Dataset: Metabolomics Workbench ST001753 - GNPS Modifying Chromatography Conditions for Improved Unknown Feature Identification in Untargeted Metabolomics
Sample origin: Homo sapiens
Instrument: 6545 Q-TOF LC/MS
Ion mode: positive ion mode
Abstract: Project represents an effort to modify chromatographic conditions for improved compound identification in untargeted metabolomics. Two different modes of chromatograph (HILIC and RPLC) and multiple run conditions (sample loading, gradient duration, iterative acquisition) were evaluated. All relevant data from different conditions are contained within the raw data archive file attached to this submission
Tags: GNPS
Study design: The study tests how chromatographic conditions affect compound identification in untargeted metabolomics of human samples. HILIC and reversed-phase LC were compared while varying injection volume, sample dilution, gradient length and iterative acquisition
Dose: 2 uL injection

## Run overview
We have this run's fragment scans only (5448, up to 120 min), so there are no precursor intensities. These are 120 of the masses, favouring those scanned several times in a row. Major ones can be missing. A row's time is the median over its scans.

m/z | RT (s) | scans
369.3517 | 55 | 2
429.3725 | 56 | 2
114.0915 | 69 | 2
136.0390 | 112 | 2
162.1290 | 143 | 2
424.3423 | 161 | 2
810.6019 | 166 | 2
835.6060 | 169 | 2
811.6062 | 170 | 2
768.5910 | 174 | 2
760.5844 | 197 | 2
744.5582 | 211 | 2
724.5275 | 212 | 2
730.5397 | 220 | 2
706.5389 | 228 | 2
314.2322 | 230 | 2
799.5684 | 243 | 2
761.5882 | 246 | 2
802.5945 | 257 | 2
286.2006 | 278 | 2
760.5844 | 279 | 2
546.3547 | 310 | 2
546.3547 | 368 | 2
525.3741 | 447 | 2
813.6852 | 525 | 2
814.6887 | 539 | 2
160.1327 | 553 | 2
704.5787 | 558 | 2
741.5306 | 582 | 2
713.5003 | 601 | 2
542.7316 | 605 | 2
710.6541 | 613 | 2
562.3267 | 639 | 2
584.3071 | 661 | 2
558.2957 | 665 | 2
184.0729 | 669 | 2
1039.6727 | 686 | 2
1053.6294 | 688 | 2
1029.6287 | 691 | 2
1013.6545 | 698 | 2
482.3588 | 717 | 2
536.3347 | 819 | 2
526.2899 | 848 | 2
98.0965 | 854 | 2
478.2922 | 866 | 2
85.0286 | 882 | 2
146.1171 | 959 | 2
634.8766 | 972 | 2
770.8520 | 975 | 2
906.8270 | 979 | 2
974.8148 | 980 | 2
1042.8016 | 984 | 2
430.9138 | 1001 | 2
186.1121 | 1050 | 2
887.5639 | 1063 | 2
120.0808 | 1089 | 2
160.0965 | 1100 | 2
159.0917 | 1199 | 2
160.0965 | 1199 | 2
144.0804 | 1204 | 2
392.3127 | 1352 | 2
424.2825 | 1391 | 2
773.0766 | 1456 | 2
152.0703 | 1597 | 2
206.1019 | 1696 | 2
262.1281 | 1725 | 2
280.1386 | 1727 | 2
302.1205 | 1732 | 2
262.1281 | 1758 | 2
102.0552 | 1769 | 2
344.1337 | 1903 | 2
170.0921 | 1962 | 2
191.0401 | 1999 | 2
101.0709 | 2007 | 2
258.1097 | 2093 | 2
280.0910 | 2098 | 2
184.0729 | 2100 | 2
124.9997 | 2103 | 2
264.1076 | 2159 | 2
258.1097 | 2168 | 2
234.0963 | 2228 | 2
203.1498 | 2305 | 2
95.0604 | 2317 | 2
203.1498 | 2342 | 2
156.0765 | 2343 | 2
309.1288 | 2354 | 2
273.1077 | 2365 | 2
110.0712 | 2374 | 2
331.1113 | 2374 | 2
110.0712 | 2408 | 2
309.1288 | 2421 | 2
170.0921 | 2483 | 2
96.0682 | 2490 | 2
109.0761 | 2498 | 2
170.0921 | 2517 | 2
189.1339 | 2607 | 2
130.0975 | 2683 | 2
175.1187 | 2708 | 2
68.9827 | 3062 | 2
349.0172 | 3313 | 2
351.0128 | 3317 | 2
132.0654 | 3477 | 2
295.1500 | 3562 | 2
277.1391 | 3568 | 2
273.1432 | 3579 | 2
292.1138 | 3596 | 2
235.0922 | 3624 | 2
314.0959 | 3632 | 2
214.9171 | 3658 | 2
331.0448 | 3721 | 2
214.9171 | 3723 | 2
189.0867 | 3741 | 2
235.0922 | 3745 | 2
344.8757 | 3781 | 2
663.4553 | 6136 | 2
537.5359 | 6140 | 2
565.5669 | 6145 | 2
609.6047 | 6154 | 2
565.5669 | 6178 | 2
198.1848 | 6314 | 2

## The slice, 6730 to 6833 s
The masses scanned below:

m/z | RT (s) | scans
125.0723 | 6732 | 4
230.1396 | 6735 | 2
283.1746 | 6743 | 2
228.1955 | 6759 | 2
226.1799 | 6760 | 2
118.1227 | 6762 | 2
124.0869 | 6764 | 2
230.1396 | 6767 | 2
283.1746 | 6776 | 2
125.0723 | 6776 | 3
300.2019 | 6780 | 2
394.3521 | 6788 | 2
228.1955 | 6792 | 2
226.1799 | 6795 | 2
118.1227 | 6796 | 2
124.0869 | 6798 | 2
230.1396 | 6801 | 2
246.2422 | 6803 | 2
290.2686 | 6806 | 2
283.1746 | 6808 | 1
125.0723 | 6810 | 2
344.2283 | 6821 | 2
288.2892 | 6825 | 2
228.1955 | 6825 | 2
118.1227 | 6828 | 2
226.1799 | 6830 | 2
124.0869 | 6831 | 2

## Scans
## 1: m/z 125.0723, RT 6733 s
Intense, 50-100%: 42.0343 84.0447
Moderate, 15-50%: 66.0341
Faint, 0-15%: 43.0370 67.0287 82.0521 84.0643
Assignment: The ion is C6H9N2O+.
Peaks:
m/z 84.0447 C4H6NO+
m/z 67.0287 C3H3N2+
m/z 66.0341 C4H4N+
m/z 42.0343 C2H4N+

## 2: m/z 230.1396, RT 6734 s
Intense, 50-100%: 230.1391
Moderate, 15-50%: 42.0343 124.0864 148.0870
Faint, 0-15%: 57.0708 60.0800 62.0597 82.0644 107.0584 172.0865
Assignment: The ion is C12H16N5+. Likely class: Diazines.
Peaks:
m/z 230.1391 C12H16N5+ precursor
m/z 172.0865 C10H10N3+
m/z 148.0870 C8H10N3+
m/z 124.0864 C6H10N3+
m/z 82.0644 C5H8N+
m/z 60.0800 C3H10N+
m/z 42.0343 C2H4N+

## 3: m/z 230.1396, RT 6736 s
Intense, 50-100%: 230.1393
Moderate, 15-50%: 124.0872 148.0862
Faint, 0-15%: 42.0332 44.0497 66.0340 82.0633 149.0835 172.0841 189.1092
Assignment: The ion is C12H16N5+. Likely class: Diazines.
Peaks:
m/z 230.1393 C12H16N5+ precursor
m/z 148.0862 C8H10N3+
m/z 124.0872 C6H10N3+
m/z 66.0340 C4H4N+
m/z 44.0497 C2H6N+
m/z 42.0332 C2H4N+

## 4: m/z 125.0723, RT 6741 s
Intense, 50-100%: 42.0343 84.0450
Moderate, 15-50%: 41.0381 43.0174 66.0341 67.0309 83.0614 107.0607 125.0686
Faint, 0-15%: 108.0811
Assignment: The ion is C6H9N2O+.
Peaks:
m/z 107.0607 C6H7N2+
m/z 84.0450 C4H6NO+
m/z 66.0341 C4H4N+
m/z 43.0174 C2H3O+
m/z 42.0343 C2H4N+
m/z 41.0381 C3H5+

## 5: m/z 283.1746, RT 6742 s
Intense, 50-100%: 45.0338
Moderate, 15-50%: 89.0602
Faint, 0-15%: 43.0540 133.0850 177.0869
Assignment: [M+H]+ of C12H26O7: Hexaethylene glycol, OCCOCCOCCOCCOCCOCCO, or an isomer much like it.
Peaks:
m/z 133.0850 C6H13O3+
m/z 89.0602 C4H9O2+
m/z 45.0338 C2H5O+
m/z 43.0540 C3H7+
Candidates for C12H26O7 [M+H]+, with the chance of each:
Hexaethylene glycol, OCCOCCOCCOCCOCCOCCO: 48%
none of these: 52%

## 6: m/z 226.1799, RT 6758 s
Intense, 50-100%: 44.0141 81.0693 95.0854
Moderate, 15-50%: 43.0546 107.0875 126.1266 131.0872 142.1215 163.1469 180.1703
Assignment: The ion is C13H24NO2+.
Peaks:
m/z 163.1469 C12H19+
m/z 142.1215 C8H16NO+
m/z 126.1266 C8H16N+
m/z 95.0854 C7H11+
m/z 81.0693 C6H9+
m/z 43.0546 C3H7+

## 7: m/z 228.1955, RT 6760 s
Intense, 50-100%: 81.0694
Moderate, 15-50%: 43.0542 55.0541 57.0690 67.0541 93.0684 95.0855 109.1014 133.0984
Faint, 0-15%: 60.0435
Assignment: The ion is C13H26NO2+.
Peaks:
m/z 109.1014 C8H13+
m/z 95.0855 C7H11+
m/z 81.0694 C6H9+
m/z 67.0541 C5H7+
m/z 60.0435 C2H6NO+
m/z 57.0690 C4H9+
m/z 55.0541 C4H7+
m/z 43.0542 C3H7+

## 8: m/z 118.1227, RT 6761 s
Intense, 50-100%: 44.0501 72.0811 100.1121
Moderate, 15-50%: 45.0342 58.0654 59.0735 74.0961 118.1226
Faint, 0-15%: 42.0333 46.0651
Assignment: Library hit: N,N-Diethylethanolamine; C6H15NO; [M+H]+; CCN(CC)CCO. Isomers are not excluded.
Peaks:
m/z 118.1226 C6H16NO+ precursor
m/z 100.1121 C6H14N+
m/z 74.0961 C4H12N+
m/z 72.0811 C4H10N+
m/z 58.0654 C3H8N+
m/z 46.0651 C2H8N+
m/z 45.0342 C2H5O+
m/z 44.0501 C2H6N+

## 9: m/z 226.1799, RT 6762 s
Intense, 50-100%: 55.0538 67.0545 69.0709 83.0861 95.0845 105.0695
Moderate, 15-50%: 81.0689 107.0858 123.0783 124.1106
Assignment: The ion is C13H24NO2+.
Peaks:
m/z 107.0858 C8H11+
m/z 105.0695 C8H9+
m/z 95.0845 C7H11+
m/z 83.0861 C6H11+
m/z 81.0689 C6H9+
m/z 67.0545 C5H7+
m/z 55.0538 C4H7+

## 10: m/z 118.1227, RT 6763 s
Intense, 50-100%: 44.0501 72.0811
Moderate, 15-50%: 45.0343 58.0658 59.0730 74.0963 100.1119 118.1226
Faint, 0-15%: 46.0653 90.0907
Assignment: [M+H]+, C6H15NO, C(CO)N(CC)CC, N,N-Diethylethanolamine [level 2].
Peaks:
m/z 118.1226 C6H16NO+ precursor
m/z 100.1119 C6H14N+
m/z 74.0963 C4H12N+
m/z 72.0811 C4H10N+
m/z 58.0658 C3H8N+
m/z 46.0653 C2H8N+
m/z 45.0343 C2H5O+
m/z 44.0501 C2H6N+

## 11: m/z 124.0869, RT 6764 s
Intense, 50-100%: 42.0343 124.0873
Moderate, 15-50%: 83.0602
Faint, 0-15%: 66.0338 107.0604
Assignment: The ion is C6H10N3+. May be an in-source fragment.
Peaks:
m/z 124.0873 C6H10N3+ precursor
m/z 107.0604 C6H7N2+
m/z 83.0602 C4H7N2+
m/z 66.0338 C4H4N+
m/z 42.0343 C2H4N+

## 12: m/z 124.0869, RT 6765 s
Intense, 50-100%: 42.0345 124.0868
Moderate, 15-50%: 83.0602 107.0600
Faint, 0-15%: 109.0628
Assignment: The ion is C6H10N3+. May be an in-source fragment.
Peaks:
m/z 124.0868 C6H10N3+ precursor
m/z 107.0600 C6H7N2+
m/z 83.0602 C4H7N2+
m/z 42.0345 C2H4N+

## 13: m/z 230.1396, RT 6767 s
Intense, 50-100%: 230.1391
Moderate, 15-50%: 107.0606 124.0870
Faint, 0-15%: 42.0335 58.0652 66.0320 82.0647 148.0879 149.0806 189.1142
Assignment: The ion is C12H16N5+. Likely class: Diazines.
Peaks:
m/z 230.1391 C12H16N5+ precursor
m/z 189.1142 C10H13N4+
m/z 124.0870 C6H10N3+
m/z 107.0606 C6H7N2+
m/z 82.0647 C5H8N+
m/z 58.0652 C3H8N+
m/z 42.0335 C2H4N+

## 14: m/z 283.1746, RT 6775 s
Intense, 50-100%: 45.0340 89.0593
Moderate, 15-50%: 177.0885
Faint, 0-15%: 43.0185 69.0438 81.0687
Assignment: [M+H]+ of C12H26O7: Hexaethylene glycol, OCCOCCOCCOCCOCCOCCO, or an isomer much like it.
Peaks:
m/z 89.0593 C4H9O2+
m/z 81.0687 C6H9+
m/z 45.0340 C2H5O+
m/z 43.0185 C2H3O+
Candidates for C12H26O7 [M+H]+, with the chance of each:
Hexaethylene glycol, OCCOCCOCCOCCOCCOCCO: 47%
none of these: 53%

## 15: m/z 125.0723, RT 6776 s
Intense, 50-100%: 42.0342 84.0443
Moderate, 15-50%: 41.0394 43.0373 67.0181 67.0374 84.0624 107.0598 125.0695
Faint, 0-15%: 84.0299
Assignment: The ion is C6H9N2O+.
Peaks:
m/z 125.0695 C6H9N2O+ precursor
m/z 107.0598 C6H7N2+
m/z 84.0443 C4H6NO+
m/z 67.0181 C4H3O+
m/z 42.0342 C2H4N+
m/z 41.0394 C3H5+

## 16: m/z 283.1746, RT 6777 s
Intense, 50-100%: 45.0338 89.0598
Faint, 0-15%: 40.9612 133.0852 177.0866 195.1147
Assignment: [M+H]+ of C12H26O7: Hexaethylene glycol, OCCOCCOCCOCCOCCOCCO, or an isomer much like it.
Peaks:
m/z 133.0852 C6H13O3+
m/z 89.0598 C4H9O2+
m/z 45.0338 C2H5O+
Candidates for C12H26O7 [M+H]+, with the chance of each:
Hexaethylene glycol, OCCOCCOCCOCCOCCOCCO: 48%
none of these: 52%

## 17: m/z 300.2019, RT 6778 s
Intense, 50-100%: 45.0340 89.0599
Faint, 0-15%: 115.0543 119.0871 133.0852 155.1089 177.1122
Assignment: Best structure, with high confidence: Hexaethylene glycol, OCCOCCOCCOCCOCCOCCO (C12H26O7, [M+NH4]+).
Peaks:
m/z 133.0852 C6H13O3+ (piece *CCOCCOCCO)
m/z 115.0543 C9H7+
m/z 89.0599 C4H9O2+ (piece *CCOCCO)
m/z 45.0340 C2H5O+
Candidates for C12H26O7 [M+NH4]+, with the chance of each:
Hexaethylene glycol, OCCOCCOCCOCCOCCOCCO: 90%
none of these: 10%

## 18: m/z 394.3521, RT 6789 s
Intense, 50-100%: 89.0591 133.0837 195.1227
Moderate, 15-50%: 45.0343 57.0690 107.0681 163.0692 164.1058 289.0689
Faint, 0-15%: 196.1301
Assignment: C21H48NO5+; most likely C21H44O5 as [M+NH4]+. No structure assigned.
Peaks:
m/z 195.1227 C8H19O5+
m/z 57.0690 C4H9+
m/z 45.0343 C2H5O+
Candidates for C21H44O5 [M+NH4]+, with the chance of each:
2-[2-[2-(2-tridecoxyethoxy)ethoxy]ethoxy]ethanol, CCCCCCCCCCCCCOCCOCCOCCOCCO: 8%
2-[2-[2-(2-tridecan-7-yloxyethoxy)ethoxy]ethoxy]ethanol, CCCCCCC(CCCCCC)OCCOCCOCCOCCO: 6%
CCCCCCCCCCCC(C)OCCOCCOCCOCCO (in silico): 4%
none of these: 82%

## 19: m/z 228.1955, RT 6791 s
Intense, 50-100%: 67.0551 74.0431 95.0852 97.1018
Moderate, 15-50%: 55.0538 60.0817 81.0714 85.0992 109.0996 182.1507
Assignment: The ion is C13H26NO2+.
Peaks:
m/z 97.1018 C7H13+
m/z 95.0852 C7H11+
m/z 67.0551 C5H7+
m/z 55.0538 C4H7+

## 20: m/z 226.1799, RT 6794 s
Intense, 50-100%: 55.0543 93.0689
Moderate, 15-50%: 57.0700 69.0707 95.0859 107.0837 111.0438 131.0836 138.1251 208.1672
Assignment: The ion is C13H24NO2+.
Peaks:
m/z 111.0438 C6H7O2+
m/z 95.0859 C7H11+
m/z 93.0689 C7H9+
m/z 69.0707 C5H9+
m/z 57.0700 C4H9+
m/z 55.0543 C4H7+

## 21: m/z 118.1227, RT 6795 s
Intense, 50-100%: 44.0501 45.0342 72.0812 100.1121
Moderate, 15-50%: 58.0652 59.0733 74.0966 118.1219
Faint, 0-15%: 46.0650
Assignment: Neutral formula C6H15NO ([M+H]+); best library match N,N-Diethylethanolamine, SMILES CCN(CC)CCO.
Peaks:
m/z 118.1219 C6H16NO+ precursor
m/z 100.1121 C6H14N+
m/z 74.0966 C4H12N+
m/z 72.0812 C4H10N+
m/z 58.0652 C3H8N+
m/z 46.0650 C2H8N+
m/z 45.0342 C2H5O+
m/z 44.0501 C2H6N+

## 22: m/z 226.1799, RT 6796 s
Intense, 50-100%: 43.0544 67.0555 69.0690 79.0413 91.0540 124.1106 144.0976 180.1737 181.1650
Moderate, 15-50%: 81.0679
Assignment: The ion is C13H24NO2+.
Peaks:
m/z 180.1737 C12H22N+
m/z 91.0540 C7H7+
m/z 79.0413 C5H5N+•
m/z 69.0690 C5H9+
m/z 43.0544 C3H7+
Candidates for C13H23NO2 [M+H]+, with the chance of each:
Cornifronin B, CCC(O)CC(C)C=C(C)C=C(C)C(N)=O: 10%
3-(2-Methylbutyryloxy)-tropane, CCC(C)C(=O)OC1CC2CCC(C1)N2C: 3%
none of these: 87%

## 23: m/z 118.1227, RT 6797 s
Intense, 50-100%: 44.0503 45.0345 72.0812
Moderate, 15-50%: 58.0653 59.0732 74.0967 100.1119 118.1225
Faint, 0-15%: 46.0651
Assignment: Neutral formula C6H15NO ([M+H]+); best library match N,N-Diethylethanolamine, SMILES OCCN(CC)CC.
Peaks:
m/z 118.1225 C6H16NO+ precursor
m/z 100.1119 C6H14N+
m/z 74.0967 C4H12N+
m/z 72.0812 C4H10N+
m/z 58.0653 C3H8N+
m/z 46.0651 C2H8N+
m/z 44.0503 C2H6N+

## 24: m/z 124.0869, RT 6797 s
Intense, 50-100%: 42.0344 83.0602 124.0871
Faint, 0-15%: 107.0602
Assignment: The ion is C6H10N3+. May be an in-source fragment.
Peaks:
m/z 124.0871 C6H10N3+ precursor
m/z 107.0602 C6H7N2+
m/z 83.0602 C4H7N2+
m/z 42.0344 C2H4N+

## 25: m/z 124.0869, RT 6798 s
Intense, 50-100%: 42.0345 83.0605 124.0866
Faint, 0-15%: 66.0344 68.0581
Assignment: The ion is C6H10N3+. May be an in-source fragment.
Peaks:
m/z 124.0866 C6H10N3+ precursor
m/z 83.0605 C4H7N2+
m/z 66.0344 C4H4N+
m/z 42.0345 C2H4N+

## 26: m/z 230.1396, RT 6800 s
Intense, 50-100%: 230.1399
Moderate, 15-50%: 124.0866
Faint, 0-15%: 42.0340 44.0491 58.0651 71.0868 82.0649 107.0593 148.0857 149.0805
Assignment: The ion is C12H16N5+.
Peaks:
m/z 230.1399 C12H16N5+ precursor
m/z 148.0857 C8H10N3+
m/z 124.0866 C6H10N3+
m/z 107.0593 C6H7N2+
m/z 82.0649 C5H8N+
m/z 58.0651 C3H8N+
m/z 44.0491 C2H6N+
m/z 42.0340 C2H4N+

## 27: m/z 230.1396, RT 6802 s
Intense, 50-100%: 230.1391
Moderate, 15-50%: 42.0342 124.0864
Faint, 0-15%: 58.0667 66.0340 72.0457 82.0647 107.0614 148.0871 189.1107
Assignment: The ion is C12H16N5+.
Peaks:
m/z 230.1391 C12H16N5+ precursor
m/z 148.0871 C8H10N3+
m/z 124.0864 C6H10N3+
m/z 82.0647 C5H8N+
m/z 66.0340 C4H4N+
m/z 42.0342 C2H4N+

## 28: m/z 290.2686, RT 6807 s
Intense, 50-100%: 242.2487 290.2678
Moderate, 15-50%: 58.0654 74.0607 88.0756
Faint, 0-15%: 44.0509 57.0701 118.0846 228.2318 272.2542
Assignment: The ion is C16H36NO3+.
Peaks:
m/z 290.2678 C16H36NO3+ precursor
m/z 242.2487 C15H32NO+
m/z 228.2318 C14H30NO+
m/z 88.0756 C4H10NO+
m/z 74.0607 C3H8NO+
m/z 58.0654 C3H8N+
m/z 57.0701 C4H9+
Candidates for C16H35NO3 [M+H]+, with the chance of each:
N,N-bis(2-hydroxyethyl)dodecan-1-amine oxide, CCCCCCCCCCCC[N+]([O-])(CCO)CCO: 52%
none of these: 48%

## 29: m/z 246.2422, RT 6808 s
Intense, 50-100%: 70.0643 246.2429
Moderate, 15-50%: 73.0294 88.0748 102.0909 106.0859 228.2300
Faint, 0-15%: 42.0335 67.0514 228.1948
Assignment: C14H32NO2+; most likely C14H31NO2 as [M+H]+. No structure assigned.
Peaks:
m/z 246.2429 C14H32NO2+ precursor
m/z 106.0859 C4H12NO2+
m/z 102.0909 C5H12NO+
m/z 88.0748 C4H10NO+
m/z 70.0643 C4H8N+
m/z 42.0335 C2H4N+
Candidates, with the chance of each:
2-[decyl(2-hydroxyethyl)amino]ethanol, CCCCCCCCCCN(CCO)CCO as [M+H]+: 29%
Myristic acid, CCCCCCCCCCCCCC(=O)O as [M+NH4]+: 11%
none of these: 60%

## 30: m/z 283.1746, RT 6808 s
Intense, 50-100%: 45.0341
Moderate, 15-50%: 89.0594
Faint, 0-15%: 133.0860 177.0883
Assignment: [M+H]+ of C12H26O7: Hexaethylene glycol, OCCOCCOCCOCCOCCOCCO, or an isomer much like it.
Peaks:
m/z 133.0860 C6H13O3+
m/z 89.0594 C4H9O2+
m/z 45.0341 C2H5O+
Candidates for C12H26O7 [M+H]+, with the chance of each:
Hexaethylene glycol, OCCOCCOCCOCCOCCOCCO: 48%
none of these: 52%

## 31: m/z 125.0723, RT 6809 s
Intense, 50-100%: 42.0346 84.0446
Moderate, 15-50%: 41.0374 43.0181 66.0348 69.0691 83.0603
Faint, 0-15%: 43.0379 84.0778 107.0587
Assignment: The ion is C6H9N2O+.
Peaks:
m/z 84.0446 C4H6NO+
m/z 83.0603 C4H7N2+
m/z 69.0691 C5H9+
m/z 43.0181 C2H3O+
m/z 42.0346 C2H4N+

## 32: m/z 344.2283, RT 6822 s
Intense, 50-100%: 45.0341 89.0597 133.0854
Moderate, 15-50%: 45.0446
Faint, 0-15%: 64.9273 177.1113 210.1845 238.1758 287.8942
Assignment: Best structure, with high confidence: heptaethylene glycol, OCCOCCOCCOCCOCCOCCOCCO (C14H30O8, [M+NH4]+).
Peaks:
m/z 210.1845 C13H24NO+
m/z 177.1113 C8H17O4+ (piece *CCOCCOCCOCCO)
m/z 133.0854 C6H13O3+ (piece *CCOCCOCCO)
m/z 89.0597 C4H9O2+ (piece *CCOCCO)
m/z 45.0341 C2H5O+
Candidates for C14H30O8 [M+NH4]+, with the chance of each:
heptaethylene glycol, OCCOCCOCCOCCOCCOCCOCCO: 97%
none of these: 3%

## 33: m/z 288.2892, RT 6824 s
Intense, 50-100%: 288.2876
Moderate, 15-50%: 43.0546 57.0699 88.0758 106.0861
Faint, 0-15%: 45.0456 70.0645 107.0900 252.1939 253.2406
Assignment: The ion is C17H38NO2+.
Peaks:
m/z 288.2876 C17H38NO2+ precursor
m/z 57.0699 C4H9+
m/z 43.0546 C3H7+

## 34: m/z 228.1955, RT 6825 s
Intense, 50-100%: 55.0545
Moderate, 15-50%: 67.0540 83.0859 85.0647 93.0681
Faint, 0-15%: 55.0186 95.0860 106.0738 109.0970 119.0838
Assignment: The ion is C13H26NO2+.
Peaks:
m/z 95.0860 C7H11+
m/z 85.0647 C5H9O+
m/z 83.0859 C6H11+
m/z 67.0540 C5H7+
m/z 55.0545 C4H7+
m/z 55.0186 C3H3O+

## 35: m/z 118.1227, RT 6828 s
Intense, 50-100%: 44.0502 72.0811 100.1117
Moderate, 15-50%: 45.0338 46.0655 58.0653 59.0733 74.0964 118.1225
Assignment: Level 2: N,N-Diethylethanolamine | C6H15NO | [M+H]+ | CCN(CC)CCO.
Peaks:
m/z 118.1225 C6H16NO+ precursor
m/z 100.1117 C6H14N+
m/z 74.0964 C4H12N+
m/z 72.0811 C4H10N+
m/z 58.0653 C3H8N+
m/z 46.0655 C2H8N+
m/z 45.0338 C2H5O+
m/z 44.0502 C2H6N+

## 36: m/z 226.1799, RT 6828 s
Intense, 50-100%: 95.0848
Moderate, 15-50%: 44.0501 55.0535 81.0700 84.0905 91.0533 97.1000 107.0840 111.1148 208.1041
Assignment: The ion is C13H24NO2+.
Peaks:
m/z 97.1000 C7H13+
m/z 95.0848 C7H11+
m/z 91.0533 C7H7+
m/z 81.0700 C6H9+
m/z 55.0535 C4H7+
m/z 44.0501 C2H6N+

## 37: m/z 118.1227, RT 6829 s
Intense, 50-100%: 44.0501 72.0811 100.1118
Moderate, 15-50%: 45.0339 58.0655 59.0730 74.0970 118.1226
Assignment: [M+H]+, C6H15NO, CCN(CC)CCO, N,N-Diethylethanolamine [level 2].
Peaks:
m/z 118.1226 C6H16NO+ precursor
m/z 100.1118 C6H14N+
m/z 74.0970 C4H12N+
m/z 72.0811 C4H10N+
m/z 58.0655 C3H8N+
m/z 45.0339 C2H5O+
m/z 44.0501 C2H6N+

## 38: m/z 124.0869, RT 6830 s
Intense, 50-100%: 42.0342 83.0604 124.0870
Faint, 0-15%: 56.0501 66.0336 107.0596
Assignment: The ion is C6H10N3+. May be an in-source fragment.
Peaks:
m/z 124.0870 C6H10N3+ precursor
m/z 107.0596 C6H7N2+
m/z 83.0604 C4H7N2+
m/z 66.0336 C4H4N+
m/z 56.0501 C3H6N+
m/z 42.0342 C2H4N+

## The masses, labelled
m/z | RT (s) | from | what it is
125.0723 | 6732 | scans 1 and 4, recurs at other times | C6H9N2O+ (perhaps background, or a peak's tail)
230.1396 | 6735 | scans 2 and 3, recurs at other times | C12H16N5+ (perhaps background, or a peak's tail)
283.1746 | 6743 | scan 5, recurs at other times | Hexaethylene glycol or an isomer, C12H26O7 [M+H]+, usually a lab contaminant (perhaps background, or a peak's tail)
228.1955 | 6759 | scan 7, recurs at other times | C13H26NO2+ (perhaps background, or a peak's tail)
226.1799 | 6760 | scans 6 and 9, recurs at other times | C13H24NO2+ (perhaps background, or a peak's tail)
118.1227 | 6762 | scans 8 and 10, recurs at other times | putatively N,N-Diethylethanolamine, C6H15NO [M+H]+, usually a lab contaminant (perhaps background, or a peak's tail)
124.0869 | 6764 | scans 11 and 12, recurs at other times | C6H10N3+ (perhaps background, or a peak's tail)
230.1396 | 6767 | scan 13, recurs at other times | C12H16N5+ (perhaps background, or a peak's tail)
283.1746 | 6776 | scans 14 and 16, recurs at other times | Hexaethylene glycol or an isomer, C12H26O7 [M+H]+, usually a lab contaminant (perhaps background, or a peak's tail)
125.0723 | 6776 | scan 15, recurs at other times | C6H9N2O+ (perhaps background, or a peak's tail)
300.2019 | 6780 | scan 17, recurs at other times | Hexaethylene glycol, C12H26O7 [M+NH4]+, usually a lab contaminant (perhaps background, or a peak's tail)
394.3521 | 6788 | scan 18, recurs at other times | probably C21H44O5 [M+NH4]+ (perhaps background, or a peak's tail)
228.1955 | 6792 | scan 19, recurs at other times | C13H26NO2+ (perhaps background, or a peak's tail)
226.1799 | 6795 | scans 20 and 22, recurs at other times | C13H24NO2+ (perhaps background, or a peak's tail)
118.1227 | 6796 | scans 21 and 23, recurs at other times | putatively N,N-Diethylethanolamine, C6H15NO [M+H]+, usually a lab contaminant (perhaps background, or a peak's tail)
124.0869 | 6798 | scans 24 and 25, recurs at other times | C6H10N3+ (perhaps background, or a peak's tail)
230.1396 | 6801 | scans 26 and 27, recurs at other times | C12H16N5+ (perhaps background, or a peak's tail)
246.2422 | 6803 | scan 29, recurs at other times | probably C14H31NO2 [M+H]+ (perhaps background, or a peak's tail)
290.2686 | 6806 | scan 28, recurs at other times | C16H36NO3+ (perhaps background, or a peak's tail)
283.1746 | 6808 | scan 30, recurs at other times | Hexaethylene glycol or an isomer, C12H26O7 [M+H]+, usually a lab contaminant (perhaps background, or a peak's tail)
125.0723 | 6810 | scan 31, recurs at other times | C6H9N2O+ (perhaps background, or a peak's tail)
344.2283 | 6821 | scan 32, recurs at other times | heptaethylene glycol, C14H30O8 [M+NH4]+, usually a lab contaminant (perhaps background, or a peak's tail)
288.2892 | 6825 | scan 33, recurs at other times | C17H38NO2+ (perhaps background, or a peak's tail)
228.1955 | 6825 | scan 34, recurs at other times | C13H26NO2+ (perhaps background, or a peak's tail)
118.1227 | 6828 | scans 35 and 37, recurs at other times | putatively N,N-Diethylethanolamine, C6H15NO [M+H]+, usually a lab contaminant (perhaps background, or a peak's tail)
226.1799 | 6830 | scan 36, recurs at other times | C13H24NO2+ (perhaps background, or a peak's tail)
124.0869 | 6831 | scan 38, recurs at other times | C6H10N3+ (perhaps background, or a peak's tail)